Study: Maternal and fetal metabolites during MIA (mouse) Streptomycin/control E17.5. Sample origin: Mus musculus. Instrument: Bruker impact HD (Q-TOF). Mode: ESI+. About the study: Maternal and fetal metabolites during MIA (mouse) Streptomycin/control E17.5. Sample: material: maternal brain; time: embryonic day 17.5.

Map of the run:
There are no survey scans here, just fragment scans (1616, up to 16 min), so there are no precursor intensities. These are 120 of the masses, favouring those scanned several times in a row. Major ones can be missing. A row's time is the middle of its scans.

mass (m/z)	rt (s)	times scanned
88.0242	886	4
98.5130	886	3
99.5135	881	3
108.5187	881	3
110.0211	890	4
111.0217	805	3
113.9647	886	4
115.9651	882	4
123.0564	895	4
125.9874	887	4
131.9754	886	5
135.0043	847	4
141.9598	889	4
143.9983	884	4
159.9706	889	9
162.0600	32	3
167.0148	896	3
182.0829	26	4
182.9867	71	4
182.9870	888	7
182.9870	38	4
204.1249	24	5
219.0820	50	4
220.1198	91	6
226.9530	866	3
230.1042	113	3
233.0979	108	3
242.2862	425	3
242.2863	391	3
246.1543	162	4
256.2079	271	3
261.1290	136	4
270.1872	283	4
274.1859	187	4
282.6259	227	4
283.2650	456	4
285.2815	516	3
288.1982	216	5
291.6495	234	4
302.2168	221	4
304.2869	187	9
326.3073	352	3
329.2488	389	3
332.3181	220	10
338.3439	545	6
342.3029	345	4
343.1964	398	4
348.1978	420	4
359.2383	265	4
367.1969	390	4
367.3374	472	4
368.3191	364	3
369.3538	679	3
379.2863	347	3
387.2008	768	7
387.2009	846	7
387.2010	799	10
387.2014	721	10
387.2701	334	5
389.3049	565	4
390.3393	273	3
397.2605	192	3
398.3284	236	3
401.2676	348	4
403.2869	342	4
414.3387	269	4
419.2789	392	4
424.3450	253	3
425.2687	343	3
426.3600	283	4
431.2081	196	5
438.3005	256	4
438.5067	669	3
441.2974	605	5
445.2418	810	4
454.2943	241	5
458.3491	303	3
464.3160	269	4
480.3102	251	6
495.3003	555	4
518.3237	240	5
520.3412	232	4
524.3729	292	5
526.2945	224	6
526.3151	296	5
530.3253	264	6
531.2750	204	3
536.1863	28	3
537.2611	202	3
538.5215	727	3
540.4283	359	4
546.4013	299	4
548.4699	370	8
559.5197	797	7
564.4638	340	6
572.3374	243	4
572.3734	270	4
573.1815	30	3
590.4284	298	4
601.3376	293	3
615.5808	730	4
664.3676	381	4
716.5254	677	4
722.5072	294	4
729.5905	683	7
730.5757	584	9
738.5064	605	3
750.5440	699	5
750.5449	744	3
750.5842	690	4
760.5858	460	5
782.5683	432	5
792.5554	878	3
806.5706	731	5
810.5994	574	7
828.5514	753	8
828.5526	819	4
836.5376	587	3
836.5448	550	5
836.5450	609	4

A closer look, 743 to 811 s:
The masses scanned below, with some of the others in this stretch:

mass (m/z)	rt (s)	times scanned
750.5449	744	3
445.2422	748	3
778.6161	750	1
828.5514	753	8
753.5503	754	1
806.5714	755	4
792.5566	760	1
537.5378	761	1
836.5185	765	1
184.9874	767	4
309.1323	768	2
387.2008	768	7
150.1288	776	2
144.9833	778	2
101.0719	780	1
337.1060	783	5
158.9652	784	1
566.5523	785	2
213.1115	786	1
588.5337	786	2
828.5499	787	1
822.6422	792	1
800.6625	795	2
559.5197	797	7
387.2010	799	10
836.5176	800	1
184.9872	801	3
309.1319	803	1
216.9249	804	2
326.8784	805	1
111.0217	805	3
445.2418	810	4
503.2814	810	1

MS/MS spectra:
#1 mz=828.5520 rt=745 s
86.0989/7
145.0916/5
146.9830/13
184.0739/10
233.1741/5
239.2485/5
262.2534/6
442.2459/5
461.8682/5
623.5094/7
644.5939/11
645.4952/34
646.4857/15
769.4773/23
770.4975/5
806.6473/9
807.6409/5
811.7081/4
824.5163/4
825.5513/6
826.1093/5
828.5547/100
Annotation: Best ion formula, uncertain: C46H80NNaO8P+. Confidence 0.62.
Peak formulas, by exact mass:
828.5547 = C46H80NNaO8P+ (precursor)
146.9830 = C2H5NaO4P+

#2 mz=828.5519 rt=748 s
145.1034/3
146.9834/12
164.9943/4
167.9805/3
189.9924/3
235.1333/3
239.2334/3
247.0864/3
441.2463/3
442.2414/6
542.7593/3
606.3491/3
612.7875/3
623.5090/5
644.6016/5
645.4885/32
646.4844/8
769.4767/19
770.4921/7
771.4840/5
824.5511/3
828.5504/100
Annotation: Best ion formula, uncertain: C46H80NNaO8P+. This scan alone may not settle the call. Confidence 0.69.
Peak formulas, by exact mass:
828.5504 = C46H80NNaO8P+ (precursor)
189.9924 = C5H5NO5P+
164.9943 = C2H7NaO5P+
146.9834 = C2H5NaO4P+
145.1034 = C11H13+

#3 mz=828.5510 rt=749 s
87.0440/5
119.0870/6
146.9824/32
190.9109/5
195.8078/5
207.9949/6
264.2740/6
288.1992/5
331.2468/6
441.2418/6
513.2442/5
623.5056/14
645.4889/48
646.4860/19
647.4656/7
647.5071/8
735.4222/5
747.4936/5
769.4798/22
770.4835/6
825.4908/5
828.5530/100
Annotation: Best ion formula, uncertain: C46H80NNaO8P+. This scan alone may not settle the call. Confidence 0.71.
Peak formulas, by exact mass:
828.5530 = C46H80NNaO8P+ (precursor)
769.4798 = C43H71NaO8P+ (C3H9N lost)
747.4936 = C41H73NaO8P+ (C5H7N lost)
513.2442 = C27H39NaO6P+
331.2468 = C25H31+
288.1992 = C18H26NO2+
146.9824 = C2H5NaO4P+
119.0870 = C9H11+
87.0440 = C4H7O2+

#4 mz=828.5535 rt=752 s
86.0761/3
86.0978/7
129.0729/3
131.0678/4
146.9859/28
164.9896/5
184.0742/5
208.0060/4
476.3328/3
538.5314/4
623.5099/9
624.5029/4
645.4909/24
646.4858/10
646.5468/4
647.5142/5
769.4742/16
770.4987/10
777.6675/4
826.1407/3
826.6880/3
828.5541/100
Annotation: Best ion formula, uncertain: C46H80NNaO8P+. Confidence 0.58. Class: Glycerophospholipids.
Peak formulas, by exact mass:
828.5541 = C46H80NNaO8P+ (precursor)
146.9859 = C4H4O4P+
86.0978 = C5H12N+

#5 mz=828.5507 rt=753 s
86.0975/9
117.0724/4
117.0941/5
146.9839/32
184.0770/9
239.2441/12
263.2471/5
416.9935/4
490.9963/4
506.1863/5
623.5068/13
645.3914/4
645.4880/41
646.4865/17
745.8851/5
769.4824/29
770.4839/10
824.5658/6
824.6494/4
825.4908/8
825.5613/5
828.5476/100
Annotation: Neutral losses: C3H9N to 769.4824. Low-mass fragments fit 86.0975 C5H12N+.

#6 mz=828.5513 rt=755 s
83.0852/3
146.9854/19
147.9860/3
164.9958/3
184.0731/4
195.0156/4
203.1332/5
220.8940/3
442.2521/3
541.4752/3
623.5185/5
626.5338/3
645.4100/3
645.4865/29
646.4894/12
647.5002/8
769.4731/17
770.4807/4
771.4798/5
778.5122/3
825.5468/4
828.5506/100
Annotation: A weak lead: PC O-38:7;O, C46H80NO8P, [M+Na]+. Confidence 0.58.
Peak formulas, by exact mass:
828.5506 = C46H80NNaO8P+ (precursor)
770.4807 = C42H70NNaO8P+ (C4H10 lost)
146.9854 = C4H4O4P+
83.0852 = C6H11+

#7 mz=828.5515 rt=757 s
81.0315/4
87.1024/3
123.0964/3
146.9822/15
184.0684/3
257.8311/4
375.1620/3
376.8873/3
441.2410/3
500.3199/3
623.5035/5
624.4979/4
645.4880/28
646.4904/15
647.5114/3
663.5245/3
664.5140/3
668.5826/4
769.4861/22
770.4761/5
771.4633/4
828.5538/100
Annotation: Best ion formula, uncertain: C46H80NNaO8P+. Confidence 0.58.
Peak formulas, by exact mass:
828.5538 = C46H80NNaO8P+ (precursor)
770.4761 = C42H70NNaO8P+ (C4H10 lost)
769.4861 = C43H71NaO8P+ (C3H9N lost)
146.9822 = C2H5NaO4P+
81.0315 = C3H6NaO+

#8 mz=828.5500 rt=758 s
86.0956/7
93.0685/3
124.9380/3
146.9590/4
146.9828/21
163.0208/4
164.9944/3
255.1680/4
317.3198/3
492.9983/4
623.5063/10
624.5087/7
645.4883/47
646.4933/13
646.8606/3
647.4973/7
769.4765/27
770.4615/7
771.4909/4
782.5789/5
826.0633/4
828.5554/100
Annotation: Best ion formula, uncertain: C46H80NNaO8P+. Confidence 0.64.
Peak formulas, by exact mass:
828.5554 = C46H80NNaO8P+ (precursor)
164.9944 = C2H7NaO5P+
146.9828 = C2H5NaO4P+

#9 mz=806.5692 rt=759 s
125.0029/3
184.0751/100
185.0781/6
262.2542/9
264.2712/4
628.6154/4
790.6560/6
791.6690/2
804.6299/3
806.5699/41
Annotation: Comes out with scan 6, and together they fit one molecule, C46H80NO8P, as [M+Na]+ there and [M+H]+ here. phosphatidylcholine; PC 38:6; C46H80NO8P; [M+H]+. Only the total of carbons and double bonds is known.
Peak formulas, by exact mass:
806.5699 = C46H81NO8P+ (precursor)
264.2712 = C18H34N+
262.2542 = C18H32N+
184.0751 = C5H15NO4P+

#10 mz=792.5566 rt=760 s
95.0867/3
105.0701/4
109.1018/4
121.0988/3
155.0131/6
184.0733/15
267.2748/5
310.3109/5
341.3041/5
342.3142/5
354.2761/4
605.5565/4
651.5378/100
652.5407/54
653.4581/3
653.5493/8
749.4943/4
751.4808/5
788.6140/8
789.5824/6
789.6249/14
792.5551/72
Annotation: The ion is C45H79NO8P+.

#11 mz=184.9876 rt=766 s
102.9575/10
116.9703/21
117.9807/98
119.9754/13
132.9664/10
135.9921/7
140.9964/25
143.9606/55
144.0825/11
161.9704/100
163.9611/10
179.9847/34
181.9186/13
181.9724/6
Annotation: Likely inorganic or metal-containing ion. Confidence 0.80.

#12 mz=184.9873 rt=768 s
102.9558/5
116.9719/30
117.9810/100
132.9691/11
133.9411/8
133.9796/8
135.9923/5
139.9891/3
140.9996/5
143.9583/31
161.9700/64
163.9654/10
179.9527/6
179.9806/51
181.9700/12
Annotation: Likely inorganic or metal-containing ion. Confidence 0.80.

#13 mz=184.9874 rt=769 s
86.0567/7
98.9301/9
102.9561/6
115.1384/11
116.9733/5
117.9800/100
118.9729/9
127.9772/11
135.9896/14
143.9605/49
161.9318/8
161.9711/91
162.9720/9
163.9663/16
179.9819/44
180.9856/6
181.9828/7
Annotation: Likely inorganic or metal-containing ion. Confidence 0.80.

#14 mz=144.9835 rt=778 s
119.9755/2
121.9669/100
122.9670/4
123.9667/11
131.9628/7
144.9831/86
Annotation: Likely inorganic or metal-containing ion. This scan alone may not settle the call. Confidence 0.75.

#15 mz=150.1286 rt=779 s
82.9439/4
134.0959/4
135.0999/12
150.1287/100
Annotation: Best ion formula, uncertain: C10H16N+. This scan alone may not settle the call.

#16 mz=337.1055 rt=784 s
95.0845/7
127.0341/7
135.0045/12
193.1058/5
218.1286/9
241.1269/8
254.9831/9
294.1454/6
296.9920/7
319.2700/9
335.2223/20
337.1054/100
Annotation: Best ion formula, uncertain: C18H18NaO5+.

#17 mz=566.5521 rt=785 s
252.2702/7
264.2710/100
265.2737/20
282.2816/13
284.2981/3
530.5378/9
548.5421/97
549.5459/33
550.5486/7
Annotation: Cer 18:1;O2/18:0, C36H71NO3, [M+H]+; ceramide by its class-specific fragments. Double-bond positions are not determined.
Peak formulas, by exact mass:
548.5421 = C36H70NO2+ (H2O lost)
530.5378 = C36H68NO+ (2 H2O lost)
282.2816 = C18H36NO+
264.2710 = C18H34N+
252.2702 = C17H34N+

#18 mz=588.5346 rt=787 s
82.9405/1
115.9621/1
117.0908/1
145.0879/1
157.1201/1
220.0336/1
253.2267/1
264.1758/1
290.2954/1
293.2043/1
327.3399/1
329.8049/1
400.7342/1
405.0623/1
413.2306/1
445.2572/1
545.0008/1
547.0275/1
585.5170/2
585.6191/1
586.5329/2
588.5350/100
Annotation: Elutes with scan 17, and the two masses fit one molecule, C36H71NO3, as [M+H]+ there and [M+Na]+ here. The ion is then C36H71NNaO3+.

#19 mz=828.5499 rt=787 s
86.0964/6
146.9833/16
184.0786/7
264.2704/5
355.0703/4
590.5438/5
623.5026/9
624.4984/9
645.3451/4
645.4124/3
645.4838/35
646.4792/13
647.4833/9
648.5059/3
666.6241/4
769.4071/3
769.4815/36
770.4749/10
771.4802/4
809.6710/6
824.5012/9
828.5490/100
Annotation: Neutral losses: C3H9N to 769.4815. Low-mass fragments fit 86.0964 C5H12N+.

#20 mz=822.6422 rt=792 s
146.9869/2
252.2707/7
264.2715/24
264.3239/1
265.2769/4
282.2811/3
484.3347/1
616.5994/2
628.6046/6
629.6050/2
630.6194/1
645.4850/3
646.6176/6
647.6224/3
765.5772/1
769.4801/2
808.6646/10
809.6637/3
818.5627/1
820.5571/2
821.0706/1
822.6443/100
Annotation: Likely the lipid HexCer 40:1;O3 (C46H89NO9, [M+Na]+). Another ion of the same compound would help confirm this. Confidence 0.86.
Peak formulas, by exact mass:
822.6443 = C46H89NNaO9+ (precursor)
484.3347 = C26H46NO7+
282.2811 = C18H36NO+
264.2715 = C18H34N+
252.2707 = C17H34N+

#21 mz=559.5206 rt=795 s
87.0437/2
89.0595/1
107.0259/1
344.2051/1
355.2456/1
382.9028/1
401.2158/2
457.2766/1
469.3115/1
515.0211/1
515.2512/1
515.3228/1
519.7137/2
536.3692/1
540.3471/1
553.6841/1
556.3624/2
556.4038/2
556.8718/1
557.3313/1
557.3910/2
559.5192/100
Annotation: Low-mass fragments fit 89.0595 C4H9O2+, 87.0437 C4H7O2+.

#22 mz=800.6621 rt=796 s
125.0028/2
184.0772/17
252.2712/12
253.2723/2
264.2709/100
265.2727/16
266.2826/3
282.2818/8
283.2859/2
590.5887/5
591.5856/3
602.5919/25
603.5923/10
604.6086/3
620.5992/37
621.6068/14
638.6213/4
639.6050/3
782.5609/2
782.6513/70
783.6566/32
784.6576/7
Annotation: Elutes with scan 20, and together they fit one molecule, C46H89NO9, as [M+Na]+ there and [M+H]+ here. So this ion is probably C46H90NO9+.
Peak formulas, by exact mass:
782.6513 = C46H88NO8+ (H2O lost)
621.6068 = C44H77O+
620.5992 = C40H78NO3+ (C6H12O6 lost)
602.5919 = C40H76NO2+ (C6H14O7 lost)
590.5887 = C39H76NO2+
282.2818 = C18H36NO+
264.2709 = C18H34N+
252.2712 = C17H34N+
184.0772 = C12H10NO+

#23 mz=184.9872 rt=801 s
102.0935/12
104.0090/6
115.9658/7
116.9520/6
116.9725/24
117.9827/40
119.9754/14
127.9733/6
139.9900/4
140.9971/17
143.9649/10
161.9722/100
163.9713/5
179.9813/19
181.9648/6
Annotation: Likely inorganic or metal-containing ion. Confidence 0.80.

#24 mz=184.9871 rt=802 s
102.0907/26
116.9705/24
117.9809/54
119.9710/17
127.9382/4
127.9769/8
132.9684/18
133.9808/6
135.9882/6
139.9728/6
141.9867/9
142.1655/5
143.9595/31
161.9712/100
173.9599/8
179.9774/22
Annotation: Likely inorganic or metal-containing ion. Confidence 0.80.

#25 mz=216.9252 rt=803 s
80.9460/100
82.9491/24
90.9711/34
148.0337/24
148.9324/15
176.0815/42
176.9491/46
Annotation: Probably not a sample metabolite as such: salt cluster ion, C2O2ClF3Na3+. This scan alone may not settle the call. Confidence 0.92.

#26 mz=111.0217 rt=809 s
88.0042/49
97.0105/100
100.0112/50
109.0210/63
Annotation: Best ion formula, uncertain: C2H8O3P+. This scan alone may not settle the call. Some main peaks are unassigned, so the spectrum may be mixed.

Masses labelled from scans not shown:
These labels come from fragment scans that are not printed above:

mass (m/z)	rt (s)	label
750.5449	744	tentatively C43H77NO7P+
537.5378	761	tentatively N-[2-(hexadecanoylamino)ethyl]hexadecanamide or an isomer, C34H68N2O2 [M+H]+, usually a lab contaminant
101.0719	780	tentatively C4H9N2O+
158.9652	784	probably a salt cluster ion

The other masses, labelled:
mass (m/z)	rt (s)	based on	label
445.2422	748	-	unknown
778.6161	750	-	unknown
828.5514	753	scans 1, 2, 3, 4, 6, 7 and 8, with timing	probably [M+Na]+ of the molecule that gives 806.5714 (PC 38:6)
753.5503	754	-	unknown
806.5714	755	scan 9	PC 38:6, C46H80NO8P [M+H]+
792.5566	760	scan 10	probably C45H79NO8P+
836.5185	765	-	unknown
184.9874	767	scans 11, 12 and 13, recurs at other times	probably an inorganic or metal-containing ion (perhaps background, or a peak's tail)
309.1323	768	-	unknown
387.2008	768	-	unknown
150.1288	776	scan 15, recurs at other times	tentatively C10H16N+ (perhaps background, or a peak's tail)
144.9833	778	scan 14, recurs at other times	probably an inorganic or metal-containing ion (perhaps background, or a peak's tail)
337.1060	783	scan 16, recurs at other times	tentatively C18H18NaO5+ (perhaps background, or a peak's tail)
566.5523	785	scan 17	Cer 18:1;O2/18:0, C36H71NO3 [M+H]+
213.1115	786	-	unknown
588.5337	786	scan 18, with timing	probably [M+Na]+ of the molecule that gives 566.5523 (Cer 18:1;O2/18:0)
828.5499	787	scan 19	unknown
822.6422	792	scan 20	likely HexCer 40:1;O3, C46H89NO9 [M+Na]+
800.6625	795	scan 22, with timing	probably [M+H]+ of the molecule that gives 822.6422 (likely HexCer 40:1;O3)
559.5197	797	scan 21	unknown
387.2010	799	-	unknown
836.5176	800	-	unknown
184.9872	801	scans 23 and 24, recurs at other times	probably an inorganic or metal-containing ion (perhaps background, or a peak's tail)
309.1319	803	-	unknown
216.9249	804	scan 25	probably a salt cluster ion
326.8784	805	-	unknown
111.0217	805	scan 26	tentatively C2H8O3P+ (the spectrum may be mixed)
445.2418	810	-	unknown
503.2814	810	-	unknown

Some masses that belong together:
- At 755 s, 2 masses probably come from one molecule, PC 38:6 (C46H80NO8P): 806.5714 [M+H]+ and 828.5514 [M+Na]+.
- At 785 s, 2 masses probably come from one molecule, Cer 18:1;O2/18:0 (C36H71NO3): 566.5523 [M+H]+ and 588.5337 [M+Na]+.
- At 792 s, 2 masses probably come from one molecule, likely HexCer 40:1;O3 (C46H89NO9): 822.6422 [M+Na]+ and 800.6625 [M+H]+.